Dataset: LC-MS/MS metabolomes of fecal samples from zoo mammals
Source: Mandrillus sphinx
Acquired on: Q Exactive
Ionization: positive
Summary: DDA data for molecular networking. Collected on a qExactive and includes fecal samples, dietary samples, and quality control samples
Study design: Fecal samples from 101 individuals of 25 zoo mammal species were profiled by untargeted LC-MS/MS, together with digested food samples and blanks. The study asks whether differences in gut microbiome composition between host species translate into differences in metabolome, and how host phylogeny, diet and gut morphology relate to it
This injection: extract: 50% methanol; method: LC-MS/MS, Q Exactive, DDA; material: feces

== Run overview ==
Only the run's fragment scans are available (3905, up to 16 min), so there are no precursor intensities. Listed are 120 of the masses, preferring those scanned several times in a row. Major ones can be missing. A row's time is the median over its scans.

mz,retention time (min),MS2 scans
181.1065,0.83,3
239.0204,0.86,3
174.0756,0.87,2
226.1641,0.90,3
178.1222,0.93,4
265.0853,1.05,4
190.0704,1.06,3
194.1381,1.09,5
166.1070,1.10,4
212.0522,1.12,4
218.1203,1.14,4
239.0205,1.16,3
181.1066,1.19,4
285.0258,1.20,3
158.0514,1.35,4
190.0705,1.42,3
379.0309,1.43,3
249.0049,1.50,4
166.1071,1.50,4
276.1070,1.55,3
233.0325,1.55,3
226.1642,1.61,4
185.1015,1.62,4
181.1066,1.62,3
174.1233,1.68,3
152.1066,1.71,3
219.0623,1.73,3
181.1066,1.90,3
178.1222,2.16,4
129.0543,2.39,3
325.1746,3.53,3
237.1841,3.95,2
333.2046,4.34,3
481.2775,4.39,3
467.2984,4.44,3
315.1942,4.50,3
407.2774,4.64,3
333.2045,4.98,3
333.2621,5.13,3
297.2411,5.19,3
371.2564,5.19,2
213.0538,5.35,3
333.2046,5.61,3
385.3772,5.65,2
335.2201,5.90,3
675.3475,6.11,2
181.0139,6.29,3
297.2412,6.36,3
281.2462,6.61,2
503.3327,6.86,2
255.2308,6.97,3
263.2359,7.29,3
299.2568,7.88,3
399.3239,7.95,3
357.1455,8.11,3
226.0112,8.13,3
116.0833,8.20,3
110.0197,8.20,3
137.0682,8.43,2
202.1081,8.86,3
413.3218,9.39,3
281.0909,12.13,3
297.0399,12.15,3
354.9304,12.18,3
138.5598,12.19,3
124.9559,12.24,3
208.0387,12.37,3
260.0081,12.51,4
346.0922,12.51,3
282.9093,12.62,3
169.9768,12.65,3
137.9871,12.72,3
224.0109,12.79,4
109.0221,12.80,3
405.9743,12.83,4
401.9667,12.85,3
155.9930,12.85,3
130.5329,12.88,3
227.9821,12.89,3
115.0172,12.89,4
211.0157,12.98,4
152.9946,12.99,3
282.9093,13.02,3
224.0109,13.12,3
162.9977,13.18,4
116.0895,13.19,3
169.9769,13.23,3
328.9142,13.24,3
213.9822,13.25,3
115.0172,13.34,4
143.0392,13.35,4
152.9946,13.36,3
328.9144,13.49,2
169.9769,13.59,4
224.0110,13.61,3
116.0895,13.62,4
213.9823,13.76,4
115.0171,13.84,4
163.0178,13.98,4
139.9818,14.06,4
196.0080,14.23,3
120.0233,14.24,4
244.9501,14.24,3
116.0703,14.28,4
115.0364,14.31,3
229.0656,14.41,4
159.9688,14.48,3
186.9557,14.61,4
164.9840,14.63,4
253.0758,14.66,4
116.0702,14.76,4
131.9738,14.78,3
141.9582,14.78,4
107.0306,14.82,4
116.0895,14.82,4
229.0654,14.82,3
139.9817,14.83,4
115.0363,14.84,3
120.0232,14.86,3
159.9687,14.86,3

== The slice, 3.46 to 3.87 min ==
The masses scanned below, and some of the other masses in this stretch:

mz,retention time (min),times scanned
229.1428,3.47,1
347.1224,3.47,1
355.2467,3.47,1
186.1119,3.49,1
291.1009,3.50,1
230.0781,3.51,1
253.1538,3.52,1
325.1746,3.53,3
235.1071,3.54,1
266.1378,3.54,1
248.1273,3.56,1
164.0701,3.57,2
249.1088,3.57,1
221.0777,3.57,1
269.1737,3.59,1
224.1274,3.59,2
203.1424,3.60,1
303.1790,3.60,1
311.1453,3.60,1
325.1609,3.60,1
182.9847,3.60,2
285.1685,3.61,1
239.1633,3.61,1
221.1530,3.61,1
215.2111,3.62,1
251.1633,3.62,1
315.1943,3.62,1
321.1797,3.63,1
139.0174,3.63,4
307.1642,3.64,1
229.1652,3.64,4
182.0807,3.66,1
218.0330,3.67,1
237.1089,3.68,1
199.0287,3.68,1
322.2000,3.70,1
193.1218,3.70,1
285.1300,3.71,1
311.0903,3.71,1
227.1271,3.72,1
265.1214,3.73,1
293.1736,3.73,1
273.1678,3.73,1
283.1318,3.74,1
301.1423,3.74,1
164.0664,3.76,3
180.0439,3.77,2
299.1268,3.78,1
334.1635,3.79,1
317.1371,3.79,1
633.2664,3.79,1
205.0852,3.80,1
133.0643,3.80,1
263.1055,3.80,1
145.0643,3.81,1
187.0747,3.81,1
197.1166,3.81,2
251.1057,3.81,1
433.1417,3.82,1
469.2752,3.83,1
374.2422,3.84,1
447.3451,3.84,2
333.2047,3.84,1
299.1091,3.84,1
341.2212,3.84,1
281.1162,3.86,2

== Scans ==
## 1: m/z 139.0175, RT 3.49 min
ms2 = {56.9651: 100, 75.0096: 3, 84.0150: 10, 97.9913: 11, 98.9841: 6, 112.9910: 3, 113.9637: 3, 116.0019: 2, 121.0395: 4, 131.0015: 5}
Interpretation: Likely calcium adduct ion: CaC4H7N2O+. (p = 0.92)

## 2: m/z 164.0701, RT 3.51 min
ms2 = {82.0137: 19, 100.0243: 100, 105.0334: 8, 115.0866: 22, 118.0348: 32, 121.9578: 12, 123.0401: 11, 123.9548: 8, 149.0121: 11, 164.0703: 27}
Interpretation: Best ion formula, uncertain: C9H10NO2+. This spectrum alone may not be enough to confirm it. Some main peaks are unassigned, so the spectrum may be mixed.

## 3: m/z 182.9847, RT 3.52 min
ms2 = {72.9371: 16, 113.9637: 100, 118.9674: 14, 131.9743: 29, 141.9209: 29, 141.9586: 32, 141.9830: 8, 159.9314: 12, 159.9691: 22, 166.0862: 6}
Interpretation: Reads as inorganic or metal-containing ion. A better scan would help confirm this. (p = 0.78)

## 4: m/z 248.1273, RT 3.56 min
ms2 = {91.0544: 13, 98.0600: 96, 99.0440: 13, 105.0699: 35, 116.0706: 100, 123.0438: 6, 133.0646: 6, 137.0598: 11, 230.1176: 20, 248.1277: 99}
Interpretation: Ion formula C14H18NO3+; adduct and structure open. (p = 0.98). Likely class: Carboxylic acids and derivatives.
Peak formulas, by exact mass: m/z 91.0544 C7H7+ | m/z 98.0600 C5H8NO+ | m/z 99.0440 C5H7O2+ | m/z 105.0699 C8H9+ | m/z 116.0706 C5H10NO2+ | m/z 123.0438 C7H7O2+ | m/z 133.0646 C9H9O+ | m/z 137.0598 C8H9O2+ | m/z 230.1176 C14H16NO2+ | m/z 248.1277 C14H18NO3+ precursor

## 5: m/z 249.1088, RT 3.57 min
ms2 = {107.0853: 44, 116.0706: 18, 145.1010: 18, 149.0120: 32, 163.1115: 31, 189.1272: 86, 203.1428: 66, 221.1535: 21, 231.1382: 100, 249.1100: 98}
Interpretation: Ion formula C12H18NaO4+; adduct and structure open. Another ion of the same compound would help confirm this. Some main peaks are unassigned, so the spectrum may be mixed.

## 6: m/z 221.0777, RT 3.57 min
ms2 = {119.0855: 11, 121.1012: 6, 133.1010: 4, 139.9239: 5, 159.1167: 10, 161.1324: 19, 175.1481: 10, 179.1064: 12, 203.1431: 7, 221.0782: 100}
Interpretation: Ion C10H14NaO4+, likely [M+Na]+ of C10H14O4; structure open.

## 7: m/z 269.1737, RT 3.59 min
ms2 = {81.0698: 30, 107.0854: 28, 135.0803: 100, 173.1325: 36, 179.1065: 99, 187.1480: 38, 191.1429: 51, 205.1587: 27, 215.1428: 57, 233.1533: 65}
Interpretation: Ion formula C15H25O4+; adduct and structure open. (p = 1.00).
Peak formulas, by exact mass: m/z 81.0698 C6H9+ | m/z 107.0854 C8H11+ | m/z 135.0803 C9H11O+ | m/z 173.1325 C13H17+ | m/z 179.1065 C11H15O2+ | m/z 187.1480 C14H19+ | m/z 191.1429 C13H19O+ | m/z 205.1587 C14H21O+ | m/z 215.1428 C15H19O+ | m/z 233.1533 C15H21O2+

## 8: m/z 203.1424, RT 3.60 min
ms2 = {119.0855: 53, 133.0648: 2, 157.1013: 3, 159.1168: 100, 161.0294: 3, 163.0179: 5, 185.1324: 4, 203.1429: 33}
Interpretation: Ion formula C14H19O+; adduct and structure open. (p = 0.99).
Peak formulas, by exact mass: m/z 119.0855 C9H11+ | m/z 159.1168 C12H15+ | m/z 185.1324 C14H17+ | m/z 203.1429 C14H19O+ precursor

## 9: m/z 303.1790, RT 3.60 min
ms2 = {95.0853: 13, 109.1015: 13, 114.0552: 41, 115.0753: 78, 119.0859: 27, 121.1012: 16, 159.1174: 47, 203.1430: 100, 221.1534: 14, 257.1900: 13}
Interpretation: Ion C15H27O6+, likely [M+H]+ of C15H26O6; structure open. (p = 0.71).
Peak formulas, by exact mass: m/z 95.0853 C7H11+ | m/z 109.1015 C8H13+ | m/z 115.0753 C6H11O2+ | m/z 119.0859 C9H11+ | m/z 121.1012 C9H13+ | m/z 159.1174 C12H15+ | m/z 203.1430 C14H19O+ | m/z 221.1534 C14H21O2+

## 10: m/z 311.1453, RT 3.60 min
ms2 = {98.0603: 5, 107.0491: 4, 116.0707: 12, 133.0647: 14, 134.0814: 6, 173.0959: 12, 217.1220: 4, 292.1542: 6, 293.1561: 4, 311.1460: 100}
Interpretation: Small ions: 134.0814 C5H12NO3+, 116.0707 C5H10NO2+, 107.0491 C7H7O+, 98.0603 C5H8NO+.

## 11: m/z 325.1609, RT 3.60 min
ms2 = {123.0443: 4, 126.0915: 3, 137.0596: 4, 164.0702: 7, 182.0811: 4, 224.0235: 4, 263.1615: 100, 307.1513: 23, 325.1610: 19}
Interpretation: Appears at about the same time as scan 9, and the two masses fit one molecule, C15H26O6, as [M+H]+ there and [M+Na]+ here. So this ion is probably C15H26NaO6+.
Peak formulas, by exact mass: m/z 137.0596 C8H9O2+ | m/z 263.1615 C14H24NaO3+ | m/z 307.1513 C15H24NaO5+ | m/z 325.1610 C15H26NaO6+ precursor

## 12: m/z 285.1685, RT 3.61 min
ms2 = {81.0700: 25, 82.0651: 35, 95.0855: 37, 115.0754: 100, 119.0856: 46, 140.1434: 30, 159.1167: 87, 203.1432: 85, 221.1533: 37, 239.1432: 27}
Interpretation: Ion formula C15H25O5+; adduct and structure open. (p = 0.99).
Peak formulas, by exact mass: m/z 81.0700 C6H9+ | m/z 95.0855 C7H11+ | m/z 115.0754 C6H11O2+ | m/z 119.0856 C9H11+ | m/z 159.1167 C12H15+ | m/z 203.1432 C14H19O+ | m/z 221.1533 C14H21O2+

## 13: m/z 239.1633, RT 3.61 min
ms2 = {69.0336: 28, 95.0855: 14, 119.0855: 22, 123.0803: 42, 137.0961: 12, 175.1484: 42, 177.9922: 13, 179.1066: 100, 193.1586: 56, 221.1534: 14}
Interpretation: Ion C14H23O3+, likely [M+H]+ of C14H22O3; structure open. (p = 0.93).
Peak formulas, by exact mass: m/z 69.0336 C4H5O+ | m/z 95.0855 C7H11+ | m/z 119.0855 C9H11+ | m/z 123.0803 C8H11O+ | m/z 137.0961 C9H13O+ | m/z 175.1484 C13H19+ | m/z 179.1066 C11H15O2+ | m/z 193.1586 C13H21O+ | m/z 221.1534 C14H21O2+

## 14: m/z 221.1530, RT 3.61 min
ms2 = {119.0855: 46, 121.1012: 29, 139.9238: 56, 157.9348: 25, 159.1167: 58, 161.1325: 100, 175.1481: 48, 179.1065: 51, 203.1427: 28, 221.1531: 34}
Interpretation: Comes out with scan 13, and the two masses fit one molecule, C14H22O3, as [M+H]+ there and [M+H-H2O]+ here. The ion is then C14H21O2+.
Peak formulas, by exact mass: m/z 119.0855 C9H11+ | m/z 121.1012 C9H13+ | m/z 159.1167 C12H15+ | m/z 161.1325 C12H17+ | m/z 175.1481 C13H19+ | m/z 179.1065 C11H15O2+ | m/z 203.1427 C14H19O+ | m/z 221.1531 C14H21O2+ precursor

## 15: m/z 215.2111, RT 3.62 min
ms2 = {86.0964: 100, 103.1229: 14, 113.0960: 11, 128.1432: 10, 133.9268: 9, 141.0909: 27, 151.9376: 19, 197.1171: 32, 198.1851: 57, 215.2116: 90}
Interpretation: Ion C12H27N2O+, likely [M+H]+ of C12H26N2O; structure open. (p = 0.95). Likely class: Carboximidic acids and derivatives.
Peak formulas, by exact mass: m/z 86.0964 C5H12N+ | m/z 103.1229 C5H15N2+ | m/z 113.0960 C7H13O+ | m/z 128.1432 C8H18N+ | m/z 198.1851 C12H24NO+ | m/z 215.2116 C12H27N2O+ precursor

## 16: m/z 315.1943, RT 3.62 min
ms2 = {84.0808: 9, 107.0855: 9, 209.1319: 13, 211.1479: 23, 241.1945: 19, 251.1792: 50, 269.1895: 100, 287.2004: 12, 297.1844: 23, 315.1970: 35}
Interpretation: Ion formula C20H27O3+; adduct and structure open. (p = 1.00). Likely class: Prenol lipids.
Peak formulas, by exact mass: m/z 107.0855 C8H11+ | m/z 209.1319 C16H17+ | m/z 211.1479 C16H19+ | m/z 241.1945 C18H25+ | m/z 251.1792 C19H23+ | m/z 269.1895 C19H25O+ | m/z 287.2004 C19H27O2+ | m/z 297.1844 C20H25O2+ | m/z 315.1970 C20H27O3+ precursor

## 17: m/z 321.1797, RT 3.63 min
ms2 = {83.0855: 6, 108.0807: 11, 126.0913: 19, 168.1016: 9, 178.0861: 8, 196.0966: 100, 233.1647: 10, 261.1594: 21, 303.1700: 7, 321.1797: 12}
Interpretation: Best ion formula, uncertain: C17H25N2O4+. (p = 0.81).
Peak formulas, by exact mass: m/z 83.0855 C6H11+ | m/z 108.0807 C7H10N+ | m/z 126.0913 C7H12NO+ | m/z 168.1016 C9H14NO2+ | m/z 178.0861 C10H12NO2+ | m/z 196.0966 C10H14NO3+ | m/z 233.1647 C14H21N2O+ | m/z 261.1594 C15H21N2O2+ | m/z 303.1700 C17H23N2O3+ | m/z 321.1797 C17H25N2O4+ precursor

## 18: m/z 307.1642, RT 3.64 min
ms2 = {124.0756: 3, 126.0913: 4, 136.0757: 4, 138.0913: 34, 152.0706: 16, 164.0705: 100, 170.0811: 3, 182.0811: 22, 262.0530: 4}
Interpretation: Ion formula C16H23N2O4+; adduct and structure open. (p = 0.99).
Peak formulas, by exact mass: m/z 126.0913 C7H12NO+ | m/z 138.0913 C8H12NO+ | m/z 152.0706 C8H10NO2+ | m/z 164.0705 C9H10NO2+ | m/z 182.0811 C9H12NO3+

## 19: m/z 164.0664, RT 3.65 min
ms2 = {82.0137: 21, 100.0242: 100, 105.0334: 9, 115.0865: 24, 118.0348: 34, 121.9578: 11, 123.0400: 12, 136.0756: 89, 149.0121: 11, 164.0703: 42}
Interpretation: No annotation.

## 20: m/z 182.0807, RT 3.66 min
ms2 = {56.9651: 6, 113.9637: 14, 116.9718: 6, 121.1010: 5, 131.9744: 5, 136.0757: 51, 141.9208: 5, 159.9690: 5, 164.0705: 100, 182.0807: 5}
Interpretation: Best ion formula, uncertain: C9H12NO3+. (p = 0.89).
Peak formulas, by exact mass: m/z 136.0757 C8H10NO+ | m/z 164.0705 C9H10NO2+ | m/z 182.0807 C9H12NO3+ precursor

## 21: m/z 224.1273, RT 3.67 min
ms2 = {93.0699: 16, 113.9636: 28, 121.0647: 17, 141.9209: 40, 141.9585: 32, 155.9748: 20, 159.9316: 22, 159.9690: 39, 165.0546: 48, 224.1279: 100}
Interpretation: Ion formula C12H18NO3+; adduct and structure open. A better scan would help confirm this. Some main peaks are unassigned, so the spectrum may be mixed.

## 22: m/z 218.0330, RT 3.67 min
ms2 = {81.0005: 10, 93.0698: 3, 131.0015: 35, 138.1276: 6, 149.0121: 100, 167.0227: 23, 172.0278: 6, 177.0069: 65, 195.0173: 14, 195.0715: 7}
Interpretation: Reads as metal adduct ion. (p = 0.84)

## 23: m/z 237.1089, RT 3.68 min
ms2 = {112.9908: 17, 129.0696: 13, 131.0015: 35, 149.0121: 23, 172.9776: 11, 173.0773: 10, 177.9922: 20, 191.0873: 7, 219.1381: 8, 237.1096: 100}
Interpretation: Ion formula C11H18NaO4+; adduct and structure open. Another ion of the same compound would help confirm this.

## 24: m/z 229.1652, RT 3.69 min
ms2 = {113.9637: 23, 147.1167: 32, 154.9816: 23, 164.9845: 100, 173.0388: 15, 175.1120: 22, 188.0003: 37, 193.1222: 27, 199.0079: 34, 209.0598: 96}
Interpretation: Best ion formula, uncertain: C10H21N4O2+. This spectrum alone may not be enough to confirm it. Some main peaks are unassigned, so the spectrum may be mixed.

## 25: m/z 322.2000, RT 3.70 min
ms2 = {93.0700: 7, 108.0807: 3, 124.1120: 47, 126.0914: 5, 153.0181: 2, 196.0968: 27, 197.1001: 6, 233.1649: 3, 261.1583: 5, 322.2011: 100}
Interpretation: Ion C18H28NO4+, likely [M+H]+ of C18H27NO4; structure open. (p = 0.86).
Peak formulas, by exact mass: m/z 93.0700 C7H9+ | m/z 108.0807 C7H10N+ | m/z 124.1120 C8H14N+ | m/z 126.0914 C7H12NO+ | m/z 153.0181 C7H5O4+ | m/z 196.0968 C10H14NO3+ | m/z 322.2011 C18H28NO4+ precursor

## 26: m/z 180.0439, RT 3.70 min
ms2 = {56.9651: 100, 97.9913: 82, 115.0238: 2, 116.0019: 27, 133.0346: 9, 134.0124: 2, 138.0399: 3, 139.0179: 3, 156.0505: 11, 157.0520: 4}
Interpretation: Likely calcium adduct ion: CaC6H10N3O+. (p = 0.58)

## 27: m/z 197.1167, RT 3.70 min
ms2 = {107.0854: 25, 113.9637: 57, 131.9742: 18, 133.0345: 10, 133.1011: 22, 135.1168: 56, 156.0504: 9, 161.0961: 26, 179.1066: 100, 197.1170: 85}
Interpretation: Tentatively Loliolide, CC1(C)CC(O)CC2(C)OC(=O)C=C12 (C11H16O3, [M+H]+). (p = 0.58).
Ranked candidates for C11H16O3 [M+H]+: Loliolide, CC1(C)CC(O)CC2(C)OC(=O)C=C12: 0.58 | 9-ethyl-9-hydroxy-4-oxatricyclo[5.2.1.02,6]decan-3-one, CCC1(O)CC2CC1C1C(=O)OCC21: 0.06 | 9-ethyl-8-hydroxy-4-oxatricyclo[5.2.1.02,6]decan-3-one, CCC1C(O)C2CC1C1C(=O)OCC21: 0.05 | 8-ethyl-9-hydroxy-4-oxatricyclo[5.2.1.02,6]decan-3-one, CCC1C(O)C2CC1C1COC(=O)C21: 0.05 | 8-hydroxy-5,5-dimethyl-4-oxatricyclo[5.2.1.02,6]decan-3-one, CC1(C)OC(=O)C2C3CC(O)C(C3)C21: 0.05 | none of these: 0.21
Peak formulas, by exact mass: m/z 107.0854 C8H11+ | m/z 133.1011 C10H13+ | m/z 135.1168 C10H15+ | m/z 161.0961 C11H13O+ | m/z 179.1066 C11H15O2+ | m/z 197.1170 C11H17O3+ precursor

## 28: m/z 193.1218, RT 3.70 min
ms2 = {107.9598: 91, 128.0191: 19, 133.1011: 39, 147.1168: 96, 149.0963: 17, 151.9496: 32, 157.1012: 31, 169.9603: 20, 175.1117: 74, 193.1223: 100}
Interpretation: Tentatively Jasmonic acid, CCC=CCC1C(=O)CCC1CC(=O)O (C12H18O3, [M+H-H2O]+). (p = 0.57).
Ranked candidates: Jasmonic acid, CCC=CCC1C(=O)CCC1CC(=O)O as [M+H-H2O]+: 0.57 | 3a,4,5,5a,6,7,8,9b-octahydro-3H-benzo[g][1]benzofuran-2-one, O=C1CC2CCC3CCCC=C3C2O1 as [M+H]+: 0.04 | C=C1CC2CCCC3CC(=O)OC23C1 as [M+H]+: 0.04 | none of these: 0.35
Peak formulas, by exact mass: m/z 133.1011 C10H13+ | m/z 147.1168 C11H15+ | m/z 149.0963 C10H13O+ | m/z 157.1012 C12H13+ | m/z 175.1117 C12H15O+ | m/z 193.1223 C12H17O2+ precursor

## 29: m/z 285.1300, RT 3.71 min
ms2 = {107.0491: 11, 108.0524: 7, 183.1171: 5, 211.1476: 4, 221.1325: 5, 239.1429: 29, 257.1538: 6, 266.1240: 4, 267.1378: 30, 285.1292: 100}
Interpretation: Likely calcium adduct ion: CaC12H25N2OS+. (p = 0.54)

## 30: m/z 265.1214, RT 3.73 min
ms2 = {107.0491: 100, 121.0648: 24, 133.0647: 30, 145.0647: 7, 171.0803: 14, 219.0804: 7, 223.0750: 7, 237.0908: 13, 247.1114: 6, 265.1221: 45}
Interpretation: Ion formula C18H17O2+; adduct and structure open. (p = 1.00).
Peak formulas, by exact mass: m/z 107.0491 C7H7O+ | m/z 121.0648 C8H9O+ | m/z 133.0647 C9H9O+ | m/z 145.0647 C10H9O+ | m/z 171.0803 C12H11O+ | m/z 219.0804 C16H11O+ | m/z 223.0750 C15H11O2+ | m/z 237.0908 C16H13O2+ | m/z 247.1114 C18H15O+ | m/z 265.1221 C18H17O2+ precursor

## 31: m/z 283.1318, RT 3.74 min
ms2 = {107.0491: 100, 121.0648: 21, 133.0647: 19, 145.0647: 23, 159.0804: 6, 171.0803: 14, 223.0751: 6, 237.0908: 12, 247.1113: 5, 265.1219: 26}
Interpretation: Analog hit: Enterodiol | OCC(Cc1cccc(O)c1)C(CO)Cc1cccc(O)c1 | [M+H-H2O]+ | delta -2.0157 | -H2. (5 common, 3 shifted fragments) That gives C18H19O3+. The formula is firmer than the structure.
Peak formulas, by exact mass: m/z 107.0491 C7H7O+ | m/z 121.0648 C8H9O+ | m/z 133.0647 C9H9O+ | m/z 145.0647 C10H9O+ | m/z 159.0804 C11H11O+ | m/z 171.0803 C12H11O+ | m/z 265.1219 C18H17O2+

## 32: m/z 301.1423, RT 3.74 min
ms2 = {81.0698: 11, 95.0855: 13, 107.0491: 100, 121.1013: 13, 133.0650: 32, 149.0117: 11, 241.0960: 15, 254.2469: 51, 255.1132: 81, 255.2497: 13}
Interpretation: Best ion formula, uncertain: C18H21O4+. (p = 0.76).
Peak formulas, by exact mass: m/z 81.0698 C6H9+ | m/z 95.0855 C7H11+ | m/z 107.0491 C7H7O+ | m/z 121.1013 C9H13+ | m/z 133.0650 C9H9O+

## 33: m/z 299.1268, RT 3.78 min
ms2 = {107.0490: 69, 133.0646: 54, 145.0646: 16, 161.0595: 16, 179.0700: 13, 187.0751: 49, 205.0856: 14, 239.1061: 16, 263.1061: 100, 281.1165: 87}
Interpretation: C18H18O4, seen as [M+H]+. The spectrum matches Enterolactone, O=C1OCC(Cc2cccc(O)c2)C1Cc1cccc(O)c1 (MSI level 2). Class: Lignans, neolignans and related compounds > Furanoid lignans.
Peak formulas, by exact mass: m/z 107.0490 C7H7O+ from *Cc1cccc(O)c1 | m/z 133.0646 C9H9O+ | m/z 145.0646 C10H9O+ | m/z 161.0595 C10H9O2+ | m/z 179.0700 C10H11O3+ | m/z 187.0751 C12H11O2+ | m/z 205.0856 C12H13O3+ | m/z 239.1061 C16H15O2+ | m/z 263.1061 C18H15O2+ | m/z 281.1165 C18H17O3+

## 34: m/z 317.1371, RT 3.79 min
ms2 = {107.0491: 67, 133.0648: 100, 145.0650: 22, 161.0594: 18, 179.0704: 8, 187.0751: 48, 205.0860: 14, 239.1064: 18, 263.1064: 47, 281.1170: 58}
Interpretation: Ion formula C18H21O5+; adduct and structure open. (p = 1.00).
Peak formulas, by exact mass: m/z 107.0491 C7H7O+ | m/z 133.0648 C9H9O+ | m/z 145.0650 C10H9O+ | m/z 161.0594 C10H9O2+ | m/z 179.0704 C10H11O3+ | m/z 187.0751 C12H11O2+ | m/z 205.0860 C12H13O3+ | m/z 239.1064 C16H15O2+ | m/z 263.1064 C18H15O2+ | m/z 281.1170 C18H17O3+

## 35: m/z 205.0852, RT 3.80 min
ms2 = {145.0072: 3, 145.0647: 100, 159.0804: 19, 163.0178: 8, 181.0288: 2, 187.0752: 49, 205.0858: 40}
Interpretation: Ion formula C12H13O3+; adduct and structure open. (p = 1.00).
Peak formulas, by exact mass: m/z 145.0647 C10H9O+ | m/z 159.0804 C11H11O+ | m/z 187.0752 C12H11O2+ | m/z 205.0858 C12H13O3+ precursor

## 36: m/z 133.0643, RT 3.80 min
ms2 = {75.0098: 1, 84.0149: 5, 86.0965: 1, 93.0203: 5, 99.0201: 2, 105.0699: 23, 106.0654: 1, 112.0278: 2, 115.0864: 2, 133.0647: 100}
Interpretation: Ion formula C9H9O+; adduct and structure open. (p = 0.94).
Peak formulas, by exact mass: m/z 105.0699 C8H9+ | m/z 133.0647 C9H9O+ precursor

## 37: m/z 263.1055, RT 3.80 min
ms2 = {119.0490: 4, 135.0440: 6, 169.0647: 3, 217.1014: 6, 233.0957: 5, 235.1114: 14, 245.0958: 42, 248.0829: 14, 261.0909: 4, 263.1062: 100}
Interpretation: Appears at about the same time as scan 33, and the two masses fit one molecule, C18H18O4, as [M+H]+ there and [M+H-2H2O]+ here. The ion is then C18H15O2+.
Peak formulas, by exact mass: m/z 119.0490 C8H7O+ | m/z 135.0440 C8H7O2+ | m/z 169.0647 C12H9O+ | m/z 217.1014 C17H13+ | m/z 233.0957 C17H13O+ | m/z 235.1114 C17H15O+ | m/z 245.0958 C18H13O+ | m/z 248.0829 C17H12O2+• | m/z 263.1062 C18H15O2+ precursor

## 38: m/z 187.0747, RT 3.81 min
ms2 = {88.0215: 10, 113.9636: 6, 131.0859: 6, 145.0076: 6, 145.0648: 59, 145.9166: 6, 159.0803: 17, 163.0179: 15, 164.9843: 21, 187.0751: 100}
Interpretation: Ion formula C12H11O2+; adduct and structure open. (p = 0.99).
Peak formulas, by exact mass: m/z 131.0859 C10H11+ | m/z 145.0648 C10H9O+ | m/z 159.0803 C11H11O+ | m/z 187.0751 C12H11O2+ precursor

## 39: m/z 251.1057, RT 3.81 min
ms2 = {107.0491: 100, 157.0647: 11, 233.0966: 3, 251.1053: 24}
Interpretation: Ion formula C17H15O2+; adduct and structure open. (p = 0.99).
Peak formulas, by exact mass: m/z 107.0491 C7H7O+ | m/z 157.0647 C11H9O+ | m/z 251.1053 C17H15O2+ precursor

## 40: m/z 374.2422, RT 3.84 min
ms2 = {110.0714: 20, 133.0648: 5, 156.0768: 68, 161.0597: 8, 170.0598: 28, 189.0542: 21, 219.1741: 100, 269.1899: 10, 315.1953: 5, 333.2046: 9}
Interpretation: Ion C21H32N3O3+, likely [M+H]+ of C21H31N3O3; structure open. (p = 0.93). Likely class: Carboxylic acids and derivatives.
Ranked candidates for C21H31N3O3 [M+H]+: CC(C)(C)c1cc(CNC(Cc2cnc[nH]2)C(=O)O)cc(C(C)(C)C)c1O (in silico): 0.20 | none of these: 0.80
Peak formulas, by exact mass: m/z 110.0714 C5H8N3+ | m/z 133.0648 C9H9O+ | m/z 156.0768 C6H10N3O2+ | m/z 161.0597 C10H9O2+ | m/z 170.0598 C11H8NO+ | m/z 189.0542 C11H9O3+ | m/z 219.1741 C15H23O+ | m/z 269.1899 C19H25O+ | m/z 315.1953 C20H27O3+

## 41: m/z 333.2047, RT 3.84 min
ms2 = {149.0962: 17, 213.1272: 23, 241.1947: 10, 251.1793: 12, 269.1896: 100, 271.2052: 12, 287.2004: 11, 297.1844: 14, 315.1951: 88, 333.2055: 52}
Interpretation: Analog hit: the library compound | C=CC1(C)CC(O)C2(CCC3C(C)(C(=O)O)CCCC3(C)C2=O)C1 | [M+H]+ | delta -2.0157 | -H2. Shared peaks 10, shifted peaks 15. So [M+H]+ of C20H28O4. The formula is firmer than the structure.
Peak formulas, by exact mass: m/z 149.0962 C10H13O+ | m/z 241.1947 C18H25+ | m/z 251.1793 C19H23+ | m/z 269.1896 C19H25O+ | m/z 271.2052 C19H27O+ | m/z 287.2004 C19H27O2+ | m/z 297.1844 C20H25O2+ | m/z 315.1951 C20H27O3+ | m/z 333.2055 C20H29O4+ precursor

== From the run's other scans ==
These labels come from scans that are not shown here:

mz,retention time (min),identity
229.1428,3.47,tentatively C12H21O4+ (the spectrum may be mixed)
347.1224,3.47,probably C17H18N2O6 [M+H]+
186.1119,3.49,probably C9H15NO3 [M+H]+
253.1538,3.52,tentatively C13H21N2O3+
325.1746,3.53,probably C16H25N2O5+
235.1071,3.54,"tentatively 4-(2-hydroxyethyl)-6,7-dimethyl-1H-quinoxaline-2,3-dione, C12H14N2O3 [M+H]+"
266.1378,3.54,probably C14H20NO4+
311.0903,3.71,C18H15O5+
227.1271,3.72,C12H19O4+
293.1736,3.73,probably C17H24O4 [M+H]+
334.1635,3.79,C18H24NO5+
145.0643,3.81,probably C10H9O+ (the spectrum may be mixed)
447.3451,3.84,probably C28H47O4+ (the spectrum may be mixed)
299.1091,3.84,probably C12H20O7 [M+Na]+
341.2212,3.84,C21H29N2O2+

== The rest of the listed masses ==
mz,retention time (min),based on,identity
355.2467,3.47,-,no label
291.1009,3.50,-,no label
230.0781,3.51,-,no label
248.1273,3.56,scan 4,C14H18NO3+
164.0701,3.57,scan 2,tentatively C9H10NO2+ (the spectrum may be mixed)
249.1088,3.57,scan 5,probably C12H18NaO4+ (the spectrum may be mixed)
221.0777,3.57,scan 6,probably C10H14O4 [M+Na]+
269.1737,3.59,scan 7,C15H25O4+
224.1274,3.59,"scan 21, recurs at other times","probably C12H18NO3+ (the spectrum may be mixed) (perhaps background, or a peak's tail)"
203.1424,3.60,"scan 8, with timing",probably [M+H-2H2O]+ of the molecule that gives 239.1633 (C14H22O3)
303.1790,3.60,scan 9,probably C15H26O6 [M+H]+
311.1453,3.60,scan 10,no label
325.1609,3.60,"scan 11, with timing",probably [M+Na]+ of the molecule that gives 303.1790 (C15H26O6)
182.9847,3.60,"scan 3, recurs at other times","probably an inorganic or metal-containing ion (perhaps background, or a peak's tail)"
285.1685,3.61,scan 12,C15H25O5+
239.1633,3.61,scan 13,probably C14H22O3 [M+H]+
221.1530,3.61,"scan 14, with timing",probably [M+H-H2O]+ of the molecule that gives 239.1633 (C14H22O3)
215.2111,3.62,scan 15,probably C12H26N2O [M+H]+
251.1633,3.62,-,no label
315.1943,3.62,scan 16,C20H27O3+
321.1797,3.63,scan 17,tentatively C17H25N2O4+
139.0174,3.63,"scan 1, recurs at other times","probably a calcium adduct ion (perhaps background, or a peak's tail)"
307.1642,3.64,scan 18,C16H23N2O4+
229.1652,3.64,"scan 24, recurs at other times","tentatively C10H21N4O2+ (the spectrum may be mixed) (perhaps background, or a peak's tail)"
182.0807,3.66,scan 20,tentatively C9H12NO3+
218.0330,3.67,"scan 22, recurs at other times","probably a metal adduct ion (perhaps background, or a peak's tail)"
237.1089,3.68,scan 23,probably C11H18NaO4+
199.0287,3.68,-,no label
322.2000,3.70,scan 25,probably C18H27NO4 [M+H]+
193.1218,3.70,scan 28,"tentatively Jasmonic acid, C12H18O3 [M+H-H2O]+"
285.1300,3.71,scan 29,probably a calcium adduct ion
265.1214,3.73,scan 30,C18H17O2+
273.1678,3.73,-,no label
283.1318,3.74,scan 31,C18H19O3+
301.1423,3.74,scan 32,tentatively C18H21O4+
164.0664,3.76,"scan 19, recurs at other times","no label (perhaps background, or a peak's tail)"
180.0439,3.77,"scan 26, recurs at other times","probably a calcium adduct ion (perhaps background, or a peak's tail)"
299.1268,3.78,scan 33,"putatively Enterolactone, C18H18O4 [M+H]+"
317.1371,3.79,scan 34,C18H21O5+
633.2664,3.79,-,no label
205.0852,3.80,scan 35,C12H13O3+
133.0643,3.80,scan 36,C9H9O+
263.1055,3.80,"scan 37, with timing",probably [M+H-2H2O]+ of the molecule that gives 299.1268 (putatively Enterolactone)
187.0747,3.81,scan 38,C12H11O2+
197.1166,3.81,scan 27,"tentatively Loliolide, C11H16O3 [M+H]+"
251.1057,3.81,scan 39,C17H15O2+
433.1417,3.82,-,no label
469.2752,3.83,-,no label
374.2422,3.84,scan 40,probably C21H31N3O3 [M+H]+
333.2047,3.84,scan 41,probably C20H28O4 [M+H]+
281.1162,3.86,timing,probably [M+H-H2O]+ of the molecule that gives 299.1268 (putatively Enterolactone)

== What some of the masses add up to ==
- At 3.60 min, 2 masses probably come from one molecule, C15H26O6: 303.1790 [M+H]+ and 325.1609 [M+Na]+.
- At 3.61 min, 3 masses probably come from one molecule, C14H22O3: 239.1633 [M+H]+, 221.1530 [M+H-H2O]+ and 203.1424 [M+H-2H2O]+.
- At 3.78 min, 3 masses probably come from one molecule, putatively Enterolactone (C18H18O4): 299.1268 [M+H]+, 281.1162 [M+H-H2O]+ and 263.1055 [M+H-2H2O]+.